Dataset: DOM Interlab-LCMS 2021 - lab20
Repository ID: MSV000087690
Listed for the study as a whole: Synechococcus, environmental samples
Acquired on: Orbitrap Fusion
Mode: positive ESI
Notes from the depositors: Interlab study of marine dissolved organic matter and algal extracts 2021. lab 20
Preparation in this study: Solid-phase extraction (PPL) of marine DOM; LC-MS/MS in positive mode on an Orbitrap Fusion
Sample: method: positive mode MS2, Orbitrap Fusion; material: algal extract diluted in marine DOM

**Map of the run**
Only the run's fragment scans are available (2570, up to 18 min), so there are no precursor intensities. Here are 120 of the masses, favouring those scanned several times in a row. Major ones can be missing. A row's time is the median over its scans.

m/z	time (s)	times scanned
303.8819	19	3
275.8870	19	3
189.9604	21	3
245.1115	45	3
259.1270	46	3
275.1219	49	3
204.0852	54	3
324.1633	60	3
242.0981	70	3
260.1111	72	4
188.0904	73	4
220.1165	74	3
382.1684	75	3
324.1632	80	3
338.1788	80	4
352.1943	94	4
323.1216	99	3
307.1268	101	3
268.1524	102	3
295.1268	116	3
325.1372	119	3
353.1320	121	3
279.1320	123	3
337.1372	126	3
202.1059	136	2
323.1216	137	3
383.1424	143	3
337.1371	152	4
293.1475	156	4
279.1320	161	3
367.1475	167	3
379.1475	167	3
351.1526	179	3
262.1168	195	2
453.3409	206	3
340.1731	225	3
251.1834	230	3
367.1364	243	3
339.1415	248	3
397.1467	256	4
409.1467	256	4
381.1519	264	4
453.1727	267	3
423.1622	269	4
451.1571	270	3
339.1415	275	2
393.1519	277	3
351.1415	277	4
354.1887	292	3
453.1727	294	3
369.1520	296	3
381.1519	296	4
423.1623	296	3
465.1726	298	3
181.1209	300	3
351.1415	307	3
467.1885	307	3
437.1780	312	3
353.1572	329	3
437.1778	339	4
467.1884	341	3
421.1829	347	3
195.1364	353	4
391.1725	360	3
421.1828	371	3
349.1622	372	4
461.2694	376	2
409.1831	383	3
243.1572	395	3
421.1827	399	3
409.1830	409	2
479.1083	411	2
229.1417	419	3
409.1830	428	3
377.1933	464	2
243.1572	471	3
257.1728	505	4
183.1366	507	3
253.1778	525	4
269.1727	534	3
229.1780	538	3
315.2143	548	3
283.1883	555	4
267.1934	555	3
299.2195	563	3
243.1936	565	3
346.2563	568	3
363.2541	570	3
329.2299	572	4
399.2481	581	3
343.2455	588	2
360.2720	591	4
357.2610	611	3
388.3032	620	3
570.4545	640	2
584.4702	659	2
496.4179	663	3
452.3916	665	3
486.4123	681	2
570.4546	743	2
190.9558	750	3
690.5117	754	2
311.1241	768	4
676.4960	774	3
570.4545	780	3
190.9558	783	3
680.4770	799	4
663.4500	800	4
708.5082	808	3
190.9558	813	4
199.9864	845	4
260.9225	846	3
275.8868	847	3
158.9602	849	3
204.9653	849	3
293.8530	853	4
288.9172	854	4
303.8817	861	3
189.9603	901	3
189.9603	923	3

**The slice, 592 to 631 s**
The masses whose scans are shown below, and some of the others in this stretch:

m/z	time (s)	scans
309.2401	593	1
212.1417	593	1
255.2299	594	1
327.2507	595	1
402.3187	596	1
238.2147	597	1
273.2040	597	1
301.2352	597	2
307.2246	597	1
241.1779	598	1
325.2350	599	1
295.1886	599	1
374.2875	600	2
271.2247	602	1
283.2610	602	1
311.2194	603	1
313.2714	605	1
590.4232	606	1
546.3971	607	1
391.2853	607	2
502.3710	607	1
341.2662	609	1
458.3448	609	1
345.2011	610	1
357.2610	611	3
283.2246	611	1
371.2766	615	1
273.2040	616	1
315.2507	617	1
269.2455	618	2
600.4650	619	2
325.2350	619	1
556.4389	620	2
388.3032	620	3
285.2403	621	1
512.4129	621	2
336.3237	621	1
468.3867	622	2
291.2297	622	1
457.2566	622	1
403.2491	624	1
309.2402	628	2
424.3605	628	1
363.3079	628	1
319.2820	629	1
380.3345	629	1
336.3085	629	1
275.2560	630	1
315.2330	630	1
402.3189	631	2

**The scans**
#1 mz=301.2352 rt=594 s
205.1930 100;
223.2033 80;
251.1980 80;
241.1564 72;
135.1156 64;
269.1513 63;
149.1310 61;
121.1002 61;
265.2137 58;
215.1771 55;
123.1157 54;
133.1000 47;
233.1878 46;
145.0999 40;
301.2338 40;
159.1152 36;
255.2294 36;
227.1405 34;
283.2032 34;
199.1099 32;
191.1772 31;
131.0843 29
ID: Ion C17H33O4+, likely [M+H]+ of C17H32O4; structure open. Estimated probability 0.96.
Peak formulas, by exact mass:
121.1002 C9H13+
123.1157 C9H15+
131.0843 C10H11+
133.1000 C10H13+
135.1156 C10H15+
145.0999 C11H13+
149.1310 C11H17+
159.1152 C12H15+
191.1772 C14H23+
205.1930 C15H25+
215.1771 C16H23+
223.2033 C15H27O+ loss of C2H6O3
233.1878 C16H25O+
251.1980 C16H27O2+
255.2294 C16H31O2+ loss of CH2O2
265.2137 C17H29O2+ loss of 2 H2O
301.2338 C17H33O4+ (precursor)

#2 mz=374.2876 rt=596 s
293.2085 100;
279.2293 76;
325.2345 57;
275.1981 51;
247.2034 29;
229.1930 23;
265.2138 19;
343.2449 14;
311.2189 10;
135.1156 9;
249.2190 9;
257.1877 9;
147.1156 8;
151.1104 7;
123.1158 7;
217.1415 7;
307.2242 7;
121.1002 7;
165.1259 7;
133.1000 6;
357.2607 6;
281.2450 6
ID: Ion C20H40NO5+, likely [M+NH4]+ of C20H36O5; structure open. Estimated probability 0.94.
Peak formulas, by exact mass:
121.1002 C9H13+
123.1158 C9H15+
133.1000 C10H13+
135.1156 C10H15+
147.1156 C11H15+
151.1104 C10H15O+
165.1259 C11H17O+
217.1415 C11H21O4+
229.1930 C17H25+
247.2034 C17H27O+
249.2190 C17H29O+
257.1877 C18H25O+
265.2138 C17H29O2+
275.1981 C18H27O2+
279.2293 C18H31O2+
281.2450 C18H33O2+ loss of C2H7NO3
293.2085 C18H29O3+
307.2242 C19H31O3+
311.2189 C18H31O4+
325.2345 C19H33O4+
343.2449 C19H35O5+ loss of CH5N
357.2607 C20H37O5+ loss of NH3

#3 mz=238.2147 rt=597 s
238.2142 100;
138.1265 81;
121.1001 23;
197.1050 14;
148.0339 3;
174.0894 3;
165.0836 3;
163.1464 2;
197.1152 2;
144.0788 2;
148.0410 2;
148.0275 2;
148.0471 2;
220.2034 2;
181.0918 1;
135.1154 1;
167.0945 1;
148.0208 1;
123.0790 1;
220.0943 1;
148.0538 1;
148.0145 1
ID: The ion is C15H28NO+. Estimated probability 0.99.
Peak formulas, by exact mass:
121.1001 C9H13+
138.1265 C9H16N+
238.2142 C15H28NO+ (precursor)

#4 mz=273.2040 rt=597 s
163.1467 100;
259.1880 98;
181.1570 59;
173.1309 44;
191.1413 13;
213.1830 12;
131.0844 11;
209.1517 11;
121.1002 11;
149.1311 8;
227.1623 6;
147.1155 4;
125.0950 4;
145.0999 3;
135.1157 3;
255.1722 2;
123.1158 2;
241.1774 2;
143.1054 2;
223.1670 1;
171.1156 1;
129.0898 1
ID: Ion C15H29O4+, likely [M+H]+ of C15H28O4; structure open. Estimated probability 0.95. Class: Fatty Acyls.
Peak formulas, by exact mass:
121.1002 C9H13+
125.0950 C8H13O+
131.0844 C10H11+
147.1155 C11H15+
149.1311 C11H17+
163.1467 C12H19+
173.1309 C13H17+
181.1570 C12H21O+ loss of C3H8O3
191.1413 C13H19O+
209.1517 C13H21O2+
213.1830 C13H25O2+ loss of C2H4O2
227.1623 C13H23O3+ loss of C2H6O
259.1880 C14H27O4+ loss of CH2
Chance of each structure for C15H28O4 [M+H]+:
Dimethyl brassylate, COC(=O)CCCCCCCCCCCC(=O)OC: 15%
something else: 85%

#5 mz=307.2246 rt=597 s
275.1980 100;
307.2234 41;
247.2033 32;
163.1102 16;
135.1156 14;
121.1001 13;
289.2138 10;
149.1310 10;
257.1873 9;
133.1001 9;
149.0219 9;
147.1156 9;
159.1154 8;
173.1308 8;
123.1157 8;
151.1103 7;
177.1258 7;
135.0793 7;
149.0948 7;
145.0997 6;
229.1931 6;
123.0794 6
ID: The ion is C19H31O3+. Estimated probability 1.00.
Peak formulas, by exact mass:
121.1001 C9H13+
123.0794 C8H11O+
123.1157 C9H15+
133.1001 C10H13+
135.0793 C9H11O+
135.1156 C10H15+
145.0997 C11H13+
147.1156 C11H15+
149.0948 C10H13O+
149.1310 C11H17+
151.1103 C10H15O+
159.1154 C12H15+
163.1102 C11H15O+
173.1308 C13H17+
177.1258 C12H17O+
229.1931 C17H25+ loss of C2H6O3
247.2033 C17H27O+ loss of C2H4O2
257.1873 C18H25O+
275.1980 C18H27O2+ loss of CH4O
289.2138 C19H29O2+ loss of H2O
307.2234 C19H31O3+ (precursor)

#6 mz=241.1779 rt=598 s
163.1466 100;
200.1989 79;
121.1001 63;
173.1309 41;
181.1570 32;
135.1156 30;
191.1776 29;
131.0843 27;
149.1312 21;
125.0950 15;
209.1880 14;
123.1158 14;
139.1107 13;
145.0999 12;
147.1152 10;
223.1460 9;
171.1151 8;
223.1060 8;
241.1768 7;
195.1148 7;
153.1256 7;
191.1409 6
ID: The ion is C14H25O3+. Estimated probability 0.98.
Peak formulas, by exact mass:
121.1001 C9H13+
123.1158 C9H15+
125.0950 C8H13O+
131.0843 C10H11+
135.1156 C10H15+
139.1107 C9H15O+
145.0999 C11H13+
147.1152 C11H15+
149.1312 C11H17+ loss of C3H8O3
153.1256 C10H17O+ loss of C4H8O2
163.1466 C12H19+ loss of C2H6O3
171.1151 C13H15+
173.1309 C13H17+
181.1570 C12H21O+ loss of C2H4O2
191.1409 C13H19O+
241.1768 C14H25O3+ (precursor)

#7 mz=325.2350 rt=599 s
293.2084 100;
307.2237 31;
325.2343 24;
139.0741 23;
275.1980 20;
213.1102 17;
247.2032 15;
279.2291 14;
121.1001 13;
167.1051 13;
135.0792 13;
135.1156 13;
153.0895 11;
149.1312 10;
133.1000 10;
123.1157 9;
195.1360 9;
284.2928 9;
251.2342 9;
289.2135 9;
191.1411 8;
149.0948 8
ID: The ion is C19H33O4+. Estimated probability 1.00.
Peak formulas, by exact mass:
121.1001 C9H13+
123.1157 C9H15+
133.1000 C10H13+
135.0792 C9H11O+
135.1156 C10H15+
139.0741 C8H11O2+
149.0948 C10H13O+
149.1312 C11H17+
153.0895 C9H13O2+
167.1051 C10H15O2+
191.1411 C13H19O+
195.1360 C12H19O2+
213.1102 C11H17O4+
247.2032 C17H27O+ loss of C2H6O3
251.2342 C17H31O+ loss of C2H2O3
275.1980 C18H27O2+
279.2291 C18H31O2+ loss of CH2O2
289.2135 C19H29O2+ loss of 2 H2O
293.2084 C18H29O3+ loss of CH4O
307.2237 C19H31O3+ loss of H2O
325.2343 C19H33O4+ (precursor)

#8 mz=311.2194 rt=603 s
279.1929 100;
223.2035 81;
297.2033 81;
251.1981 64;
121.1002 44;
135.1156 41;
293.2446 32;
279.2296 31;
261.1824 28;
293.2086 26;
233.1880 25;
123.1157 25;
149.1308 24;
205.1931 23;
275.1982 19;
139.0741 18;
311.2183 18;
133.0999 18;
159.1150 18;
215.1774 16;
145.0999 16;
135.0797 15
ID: The ion is C18H31O4+. Estimated probability 0.99.
Peak formulas, by exact mass:
121.1002 C9H13+
123.1157 C9H15+
133.0999 C10H13+
135.0797 C9H11O+
135.1156 C10H15+
139.0741 C8H11O2+
145.0999 C11H13+
149.1308 C11H17+
159.1150 C12H15+
205.1931 C15H25+
215.1774 C16H23+
223.2035 C15H27O+ loss of C3H4O3
233.1880 C16H25O+ loss of C2H6O3
251.1981 C16H27O2+ loss of C2H4O2
261.1824 C17H25O2+
275.1982 C18H27O2+ loss of 2 H2O
279.1929 C17H27O3+ loss of CH4O
293.2086 C18H29O3+ loss of H2O
297.2033 C17H29O4+ loss of CH2
311.2183 C18H31O4+ (precursor)

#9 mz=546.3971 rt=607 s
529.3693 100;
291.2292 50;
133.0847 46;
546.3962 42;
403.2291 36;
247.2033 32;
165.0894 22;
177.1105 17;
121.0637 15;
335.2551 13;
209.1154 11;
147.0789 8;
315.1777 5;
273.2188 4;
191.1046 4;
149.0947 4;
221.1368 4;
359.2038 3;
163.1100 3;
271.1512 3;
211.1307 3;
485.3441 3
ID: Ion C29H56NO8+, likely [M+NH4]+ of C29H52O8; structure open. Estimated probability 0.97. Class: Benzene and substituted derivatives.
Peak formulas, by exact mass:
121.0637 C8H9O+
147.0789 C10H11O+
165.0894 C10H13O2+
209.1154 C12H17O3+
247.2033 C17H27O+
273.2188 C19H29O+
291.2292 C19H31O2+
315.1777 C16H27O6+
403.2291 C20H35O8+
529.3693 C29H53O8+ loss of NH3
546.3962 C29H56NO8+ (precursor)
Chance of each structure for C29H52O8 [M+NH4]+:
CCCCCCC(C)(C)c1ccc(OCCOCCOCCOCCOCCOCCOCCO)cc1: 31%
CCCCCCCCCc1ccc(OCCOCCOCCOCCOCCOCCOCCO)cc1: 15%
CCC(C)CCC(CC)c1ccc(OCCOCCOCCOCCOCCOCCOCCO)cc1: 5%
CC(C)CCCCCCc1ccc(OCCOCCOCCOCCOCCOCCOCCO)cc1: 4%
something else: 45%

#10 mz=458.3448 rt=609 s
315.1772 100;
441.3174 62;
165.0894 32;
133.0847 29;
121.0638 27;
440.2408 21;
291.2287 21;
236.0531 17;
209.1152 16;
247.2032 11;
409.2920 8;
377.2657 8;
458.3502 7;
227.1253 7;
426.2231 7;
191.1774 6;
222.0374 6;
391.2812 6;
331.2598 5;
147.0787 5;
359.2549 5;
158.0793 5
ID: Ion C25H48NO6+, likely [M+NH4]+ of C25H44O6; structure open. Estimated probability 0.94. Class: Benzene and substituted derivatives.
Peak formulas, by exact mass:
121.0638 C8H9O+
147.0787 C10H11O+
158.0793 C7H12NO3+
165.0894 C10H13O2+
191.1774 C14H23+
209.1152 C12H17O3+
227.1253 C12H19O4+
247.2032 C17H27O+
315.1772 C16H27O6+
331.2598 C22H35O2+
359.2549 C23H35O3+
377.2657 C23H37O4+
391.2812 C24H39O4+
409.2920 C24H41O5+
441.3174 C25H45O6+ loss of NH3
Chance of each structure for C25H44O6 [M+NH4]+:
CCCCCCC(C)(C)c1ccc(OCCOCCOCCOCCOCCO)cc1: 50%
CCCCCCCCCc1ccc(OCCOCCOCCOCCOCCO)cc1: 6%
CCC(C)CCC(CC)c1ccc(OCCOCCOCCOCCOCCO)cc1: 4%
CCCCCC(C)(CC)c1ccc(OCCOCCOCCOCCOCCO)cc1: 4%
something else: 36%

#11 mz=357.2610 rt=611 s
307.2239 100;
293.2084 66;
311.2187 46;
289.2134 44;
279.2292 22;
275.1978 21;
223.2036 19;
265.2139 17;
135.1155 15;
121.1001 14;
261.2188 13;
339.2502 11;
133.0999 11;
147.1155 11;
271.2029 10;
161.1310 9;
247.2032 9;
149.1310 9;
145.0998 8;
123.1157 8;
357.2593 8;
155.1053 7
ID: Ion C20H37O5+, likely [M+H]+ of C20H36O5; structure open. Estimated probability 0.96.
Peak formulas, by exact mass:
121.1001 C9H13+
123.1157 C9H15+
133.0999 C10H13+
135.1155 C10H15+
145.0998 C11H13+
147.1155 C11H15+
149.1310 C11H17+
155.1053 C9H15O2+
161.1310 C12H17+
223.2036 C15H27O+
247.2032 C17H27O+
261.2188 C18H29O+
265.2139 C17H29O2+ loss of C3H8O3
271.2029 C19H27O+
275.1978 C18H27O2+
279.2292 C18H31O2+ loss of C2H6O3
289.2134 C19H29O2+
293.2084 C18H29O3+
307.2239 C19H31O3+
311.2187 C18H31O4+ loss of C2H6O
339.2502 C20H35O4+ loss of H2O
357.2593 C20H37O5+ (precursor)

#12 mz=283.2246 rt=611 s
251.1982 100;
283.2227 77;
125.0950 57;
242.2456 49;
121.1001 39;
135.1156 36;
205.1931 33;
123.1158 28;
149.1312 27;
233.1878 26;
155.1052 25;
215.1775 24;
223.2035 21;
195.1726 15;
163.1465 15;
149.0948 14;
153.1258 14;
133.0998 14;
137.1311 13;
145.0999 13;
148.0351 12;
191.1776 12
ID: Tentatively the lipid FA 16:2;O methyl ester (C17H30O3, [M+H]+). Estimated probability 0.81.
Peak formulas, by exact mass:
121.1001 C9H13+
123.1158 C9H15+
125.0950 C8H13O+
133.0998 C10H13+
135.1156 C10H15+
137.1311 C10H17+
145.0999 C11H13+
149.0948 C10H13O+
149.1312 C11H17+
153.1258 C10H17O+
155.1052 C9H15O2+
163.1465 C12H19+
191.1776 C14H23+ loss of C3H8O3
195.1726 C13H23O+ loss of C4H8O2
205.1931 C15H25+ loss of C2H6O3
215.1775 C16H23+
223.2035 C15H27O+ loss of C2H4O2
233.1878 C16H25O+
251.1982 C16H27O2+ loss of CH4O
283.2227 C17H31O3+ (precursor)

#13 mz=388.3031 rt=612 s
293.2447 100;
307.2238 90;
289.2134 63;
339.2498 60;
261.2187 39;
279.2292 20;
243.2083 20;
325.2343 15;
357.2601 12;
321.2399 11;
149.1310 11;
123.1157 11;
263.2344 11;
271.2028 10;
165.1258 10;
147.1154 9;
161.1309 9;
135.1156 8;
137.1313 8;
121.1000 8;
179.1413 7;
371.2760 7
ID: The ion is C21H42NO5+. Estimated probability 1.00.
Peak formulas, by exact mass:
121.1000 C9H13+
123.1157 C9H15+
135.1156 C10H15+
137.1313 C10H17+
147.1154 C11H15+
149.1310 C11H17+
161.1309 C12H17+
165.1258 C11H17O+
179.1413 C12H19O+
243.2083 C18H27+
261.2187 C18H29O+
263.2344 C18H31O+
271.2028 C19H27O+
279.2292 C18H31O2+
289.2134 C19H29O2+
293.2447 C19H33O2+
307.2238 C19H31O3+
321.2399 C20H33O3+
325.2343 C19H33O4+
339.2498 C20H35O4+
357.2601 C20H37O5+ loss of CH5N
371.2760 C21H39O5+ loss of NH3

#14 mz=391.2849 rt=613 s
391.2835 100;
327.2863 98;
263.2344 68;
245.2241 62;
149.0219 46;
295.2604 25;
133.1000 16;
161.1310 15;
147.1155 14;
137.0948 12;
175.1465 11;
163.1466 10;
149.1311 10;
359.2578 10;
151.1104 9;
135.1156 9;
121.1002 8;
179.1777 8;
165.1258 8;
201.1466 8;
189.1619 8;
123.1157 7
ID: Candidate ion formulas, none certain: C21H43O4S+ 0.51. The first would be C21H42O4S as [M+H]+. If C21H43O4S+: fragment formulas: 359.2578 C20H39O3S+, 327.2863 C20H39O3+, 295.2604 C19H35O2+, 263.2344 C18H31O+, 245.2241 C18H29+, 201.1466 C11H21O3+, 189.1619 C14H21+, 179.1777 C13H23+, 175.1465 C13H19+, 165.1258 C11H17O+, 163.1466 C12H19+, 161.1310 C12H17+, 151.1104 C10H15O+, 149.1311 C11H17+, 147.1155 C11H15+, 137.0948 C9H13O+, 135.1156 C10H15+, 133.1000 C10H13+, 123.1157 C9H15+, 121.1002 C9H13+.

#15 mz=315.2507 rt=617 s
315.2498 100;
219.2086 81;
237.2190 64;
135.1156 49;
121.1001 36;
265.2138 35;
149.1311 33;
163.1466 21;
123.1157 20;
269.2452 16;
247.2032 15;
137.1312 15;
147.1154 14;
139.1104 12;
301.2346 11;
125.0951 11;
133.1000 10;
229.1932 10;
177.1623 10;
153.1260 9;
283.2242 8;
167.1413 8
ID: Ion C18H35O4+, likely [M+H]+ of C18H34O4; structure open. Estimated probability 0.98.
Peak formulas, by exact mass:
121.1001 C9H13+
123.1157 C9H15+
125.0951 C8H13O+
133.1000 C10H13+
135.1156 C10H15+
137.1312 C10H17+
139.1104 C9H15O+
147.1154 C11H15+
149.1311 C11H17+
153.1260 C10H17O+
163.1466 C12H19+
167.1413 C11H19O+
219.2086 C16H27+
229.1932 C17H25+
237.2190 C16H29O+ loss of C2H6O3
247.2032 C17H27O+
265.2138 C17H29O2+
269.2452 C17H33O2+ loss of CH2O2
283.2242 C17H31O3+ loss of CH4O
301.2346 C17H33O4+ loss of CH2
315.2498 C18H35O4+ (precursor)

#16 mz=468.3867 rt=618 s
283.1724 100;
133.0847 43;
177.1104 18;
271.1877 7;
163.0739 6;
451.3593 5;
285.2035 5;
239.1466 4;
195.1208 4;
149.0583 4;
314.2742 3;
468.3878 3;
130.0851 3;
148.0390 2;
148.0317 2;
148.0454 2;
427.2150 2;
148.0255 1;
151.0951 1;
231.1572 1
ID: Ion C24H54NO7+, likely [M+NH4]+ of C24H50O7; structure open. Estimated probability 0.93. Class: Organooxygen compounds.
Peak formulas, by exact mass:
149.0583 C9H9O2+
163.0739 C10H11O2+
195.1208 C8H19O5+
239.1466 C10H23O6+
283.1724 C12H27O7+
451.3593 C24H51O7+ loss of NH3
468.3878 C24H54NO7+ (precursor)

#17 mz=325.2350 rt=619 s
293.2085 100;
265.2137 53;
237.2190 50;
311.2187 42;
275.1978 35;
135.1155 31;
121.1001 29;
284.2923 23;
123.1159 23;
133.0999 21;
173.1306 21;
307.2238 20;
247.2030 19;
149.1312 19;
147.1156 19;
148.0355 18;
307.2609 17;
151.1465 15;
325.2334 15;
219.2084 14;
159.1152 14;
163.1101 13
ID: The ion is C19H33O4+. Estimated probability 1.00.
Peak formulas, by exact mass:
121.1001 C9H13+
123.1159 C9H15+
133.0999 C10H13+
135.1155 C10H15+
147.1156 C11H15+
149.1312 C11H17+
151.1465 C11H19+
159.1152 C12H15+
163.1101 C11H15O+
173.1306 C13H17+
219.2084 C16H27+
237.2190 C16H29O+ loss of C3H4O3
247.2030 C17H27O+ loss of C2H6O3
265.2137 C17H29O2+ loss of C2H4O2
275.1978 C18H27O2+
293.2085 C18H29O3+ loss of CH4O
307.2238 C19H31O3+ loss of H2O
311.2187 C18H31O4+ loss of CH2
325.2334 C19H33O4+ (precursor)

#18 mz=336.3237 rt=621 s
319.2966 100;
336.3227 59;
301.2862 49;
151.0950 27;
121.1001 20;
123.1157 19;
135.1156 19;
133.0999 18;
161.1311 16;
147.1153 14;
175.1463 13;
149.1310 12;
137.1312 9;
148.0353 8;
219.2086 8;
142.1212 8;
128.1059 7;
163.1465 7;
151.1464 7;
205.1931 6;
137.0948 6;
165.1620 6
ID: The ion is C22H42NO+. Estimated probability 0.99.
Peak formulas, by exact mass:
121.1001 C9H13+
123.1157 C9H15+
128.1059 C7H14NO+
133.0999 C10H13+
135.1156 C10H15+
137.0948 C9H13O+
137.1312 C10H17+
142.1212 C8H16NO+
147.1153 C11H15+
149.1310 C11H17+
151.1464 C11H19+
161.1311 C12H17+
163.1465 C12H19+
165.1620 C12H21+
175.1463 C13H19+
205.1931 C15H25+
219.2086 C16H27+
301.2862 C22H37+ loss of H2O + NH3
319.2966 C22H39O+ loss of NH3
336.3227 C22H42NO+ (precursor)

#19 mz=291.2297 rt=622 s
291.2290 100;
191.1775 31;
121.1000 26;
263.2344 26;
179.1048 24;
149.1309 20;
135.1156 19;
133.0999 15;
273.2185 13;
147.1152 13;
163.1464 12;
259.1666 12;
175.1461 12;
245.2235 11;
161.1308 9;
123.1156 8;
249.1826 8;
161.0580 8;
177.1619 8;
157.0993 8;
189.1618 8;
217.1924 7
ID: The ion is C19H31O2+. Estimated probability 1.00.
Peak formulas, by exact mass:
121.1000 C9H13+
123.1156 C9H15+
133.0999 C10H13+
135.1156 C10H15+
147.1152 C11H15+
149.1309 C11H17+
157.0993 C12H13+
161.1308 C12H17+
163.1464 C12H19+
175.1461 C13H19+
177.1619 C13H21+
179.1048 C11H15O2+
189.1618 C14H21+
191.1775 C14H23+
217.1924 C16H25+ loss of C3H6O2
245.2235 C18H29+ loss of CH2O2
249.1826 C16H25O2+ loss of C3H6
263.2344 C18H31O+ loss of CO
273.2185 C19H29O+ loss of H2O
291.2290 C19H31O2+ (precursor)

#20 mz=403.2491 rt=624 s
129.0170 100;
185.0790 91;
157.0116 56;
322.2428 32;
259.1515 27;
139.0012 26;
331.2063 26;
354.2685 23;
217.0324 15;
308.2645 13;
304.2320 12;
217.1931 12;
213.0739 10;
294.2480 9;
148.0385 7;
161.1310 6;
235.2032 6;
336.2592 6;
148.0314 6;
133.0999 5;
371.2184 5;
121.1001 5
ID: Small ions: 161.1310 C12H17+, 157.0116 C6H5O5+, 133.0999 C10H13+, 129.0170 C5H5O4+, 121.1001 C9H13+.

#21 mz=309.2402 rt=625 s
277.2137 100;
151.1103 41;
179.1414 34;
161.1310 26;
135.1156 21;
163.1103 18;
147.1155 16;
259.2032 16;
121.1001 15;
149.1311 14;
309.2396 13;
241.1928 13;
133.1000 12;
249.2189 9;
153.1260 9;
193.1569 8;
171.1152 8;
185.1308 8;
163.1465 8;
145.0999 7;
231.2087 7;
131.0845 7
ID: The ion is C19H33O3+. Estimated probability 1.00. Class: Fatty Acyls.
Peak formulas, by exact mass:
121.1001 C9H13+
131.0845 C10H11+
133.1000 C10H13+
135.1156 C10H15+
145.0999 C11H13+
147.1155 C11H15+
149.1311 C11H17+
151.1103 C10H15O+
153.1260 C10H17O+
161.1310 C12H17+
163.1103 C11H15O+
163.1465 C12H19+
179.1414 C12H19O+
193.1569 C13H21O+
231.2087 C17H27+ loss of C2H6O3
241.1928 C18H25+
249.2189 C17H29O+ loss of C2H4O2
259.2032 C18H27O+
277.2137 C18H29O2+ loss of CH4O
309.2396 C19H33O3+ (precursor)

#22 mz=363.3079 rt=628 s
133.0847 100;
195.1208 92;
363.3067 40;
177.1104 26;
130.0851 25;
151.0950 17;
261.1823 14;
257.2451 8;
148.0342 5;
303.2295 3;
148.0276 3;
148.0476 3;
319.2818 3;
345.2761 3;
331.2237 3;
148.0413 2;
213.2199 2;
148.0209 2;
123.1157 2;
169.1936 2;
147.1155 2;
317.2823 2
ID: Ion C20H43O5+, likely [M+H]+ of C20H42O5; structure open. Estimated probability 0.92. Class: Organooxygen compounds.
Peak formulas, by exact mass:
151.0950 C6H15O4+
195.1208 C8H19O5+
257.2451 C16H33O2+
363.3067 C20H43O5+ (precursor)

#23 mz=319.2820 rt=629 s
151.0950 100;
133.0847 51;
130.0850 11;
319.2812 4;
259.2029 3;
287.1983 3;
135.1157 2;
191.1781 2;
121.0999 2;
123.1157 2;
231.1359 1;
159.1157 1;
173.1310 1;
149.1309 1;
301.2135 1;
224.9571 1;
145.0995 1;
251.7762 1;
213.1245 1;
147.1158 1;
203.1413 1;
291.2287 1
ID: Ion C18H39O4+, likely [M+H]+ of C18H38O4; structure open. Estimated probability 0.97.
Peak formulas, by exact mass:
151.0950 C6H15O4+
319.2812 C18H39O4+ (precursor)
Chance of each structure for C18H38O4 [M+H]+:
Triethylene Glycol Monododecyl Ether, CCCCCCCCCCCCOCCOCCOCCO: 29%
something else: 71%

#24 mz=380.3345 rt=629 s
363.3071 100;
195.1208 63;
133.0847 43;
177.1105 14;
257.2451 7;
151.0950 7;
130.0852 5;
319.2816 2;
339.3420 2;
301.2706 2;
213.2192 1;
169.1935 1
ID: Comes out with scan 22, and together they fit one molecule, C20H42O5, as [M+H]+ there and [M+NH4]+ here. [M+NH4]+ of C20H42O5; probably 3,6,9,12-Tetraoxatetracosan-1-ol, CCCCCCCCCCCCOCCOCCOCCOCCO or a near isomer. Estimated probability 0.77. Class: Organooxygen compounds.
Peak formulas, by exact mass:
151.0950 C6H15O4+
195.1208 C8H19O5+
363.3071 C20H43O5+ loss of NH3

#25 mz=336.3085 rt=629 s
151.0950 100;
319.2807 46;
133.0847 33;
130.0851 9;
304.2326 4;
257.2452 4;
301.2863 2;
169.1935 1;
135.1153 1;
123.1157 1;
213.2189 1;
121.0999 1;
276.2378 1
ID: Comes out with scan 23, and the two masses fit one molecule, C18H38O4, as [M+H]+ there and [M+NH4]+ here. [M+NH4]+ of C18H38O4; probably Triethylene Glycol Monododecyl Ether, CCCCCCCCCCCCOCCOCCOCCO or a near isomer. Estimated probability 0.77. Class: Organooxygen compounds.
Peak formulas, by exact mass:
151.0950 C6H15O4+
319.2807 C18H39O4+ loss of NH3

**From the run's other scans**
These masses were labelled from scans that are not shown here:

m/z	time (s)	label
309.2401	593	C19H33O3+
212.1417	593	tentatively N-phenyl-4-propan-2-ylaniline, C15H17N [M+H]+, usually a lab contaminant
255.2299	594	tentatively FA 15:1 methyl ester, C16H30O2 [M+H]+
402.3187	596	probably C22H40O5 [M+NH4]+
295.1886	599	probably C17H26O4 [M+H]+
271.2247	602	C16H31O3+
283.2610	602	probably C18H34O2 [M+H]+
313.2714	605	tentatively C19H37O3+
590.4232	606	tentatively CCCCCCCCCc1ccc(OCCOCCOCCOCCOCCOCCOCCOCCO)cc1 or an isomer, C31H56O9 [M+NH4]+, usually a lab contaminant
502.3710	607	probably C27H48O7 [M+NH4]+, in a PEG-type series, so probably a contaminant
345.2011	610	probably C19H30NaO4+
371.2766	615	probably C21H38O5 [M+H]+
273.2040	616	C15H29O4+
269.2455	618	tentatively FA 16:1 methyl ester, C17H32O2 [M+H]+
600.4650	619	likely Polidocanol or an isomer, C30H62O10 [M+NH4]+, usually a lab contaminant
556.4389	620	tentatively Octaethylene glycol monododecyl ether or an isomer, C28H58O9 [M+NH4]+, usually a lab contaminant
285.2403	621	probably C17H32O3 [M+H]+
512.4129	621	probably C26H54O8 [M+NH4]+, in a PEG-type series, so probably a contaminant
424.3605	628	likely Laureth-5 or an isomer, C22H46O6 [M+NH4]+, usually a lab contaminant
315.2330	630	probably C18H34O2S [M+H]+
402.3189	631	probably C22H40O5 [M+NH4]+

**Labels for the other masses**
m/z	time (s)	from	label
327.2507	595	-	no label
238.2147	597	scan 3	C15H28NO+
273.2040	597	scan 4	probably C15H28O4 [M+H]+
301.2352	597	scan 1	probably C17H32O4 [M+H]+
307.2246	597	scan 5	C19H31O3+
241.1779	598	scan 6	C14H25O3+
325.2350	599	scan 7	C19H33O4+
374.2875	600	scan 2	probably C20H36O5 [M+NH4]+
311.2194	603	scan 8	C18H31O4+
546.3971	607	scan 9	probably C29H52O8 [M+NH4]+, in a PEG-type series, so probably a contaminant
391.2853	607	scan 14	no label
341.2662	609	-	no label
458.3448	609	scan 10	probably C25H44O6 [M+NH4]+, in a PEG-type series, so probably a contaminant
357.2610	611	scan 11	probably C20H36O5 [M+H]+
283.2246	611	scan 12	tentatively FA 16:2;O methyl ester, C17H30O3 [M+H]+
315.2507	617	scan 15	probably C18H34O4 [M+H]+
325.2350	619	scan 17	C19H33O4+
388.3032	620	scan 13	C21H42NO5+
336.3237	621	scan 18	C22H42NO+
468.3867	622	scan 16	probably C24H50O7 [M+NH4]+, in a PEG-type series, so probably a contaminant
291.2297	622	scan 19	C19H31O2+
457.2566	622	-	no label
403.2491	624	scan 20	no label
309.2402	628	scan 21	C19H33O3+
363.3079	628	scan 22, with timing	probably [M+H]+ of the molecule that gives 380.3345 (likely 3,6,9,12-Tetraoxatetracosan-1-ol or an isomer), usually a lab contaminant
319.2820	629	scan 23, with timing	probably [M+H]+ of the molecule that gives 336.3085 (likely Triethylene Glycol Monododecyl Ether or an isomer), usually a lab contaminant
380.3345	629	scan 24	likely 3,6,9,12-Tetraoxatetracosan-1-ol or an isomer, C20H42O5 [M+NH4]+, usually a lab contaminant
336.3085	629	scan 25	likely Triethylene Glycol Monododecyl Ether or an isomer, C18H38O4 [M+NH4]+, usually a lab contaminant
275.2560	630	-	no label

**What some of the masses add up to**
- At 629 s, 2 masses probably come from one molecule, likely 3,6,9,12-Tetraoxatetracosan-1-ol or an isomer (C20H42O5), usually a lab contaminant: 380.3345 [M+NH4]+ and 363.3079 [M+H]+.
- At 629 s, 2 masses probably come from one molecule, likely Triethylene Glycol Monododecyl Ether or an isomer (C18H38O4), usually a lab contaminant: 336.3085 [M+NH4]+ and 319.2820 [M+H]+.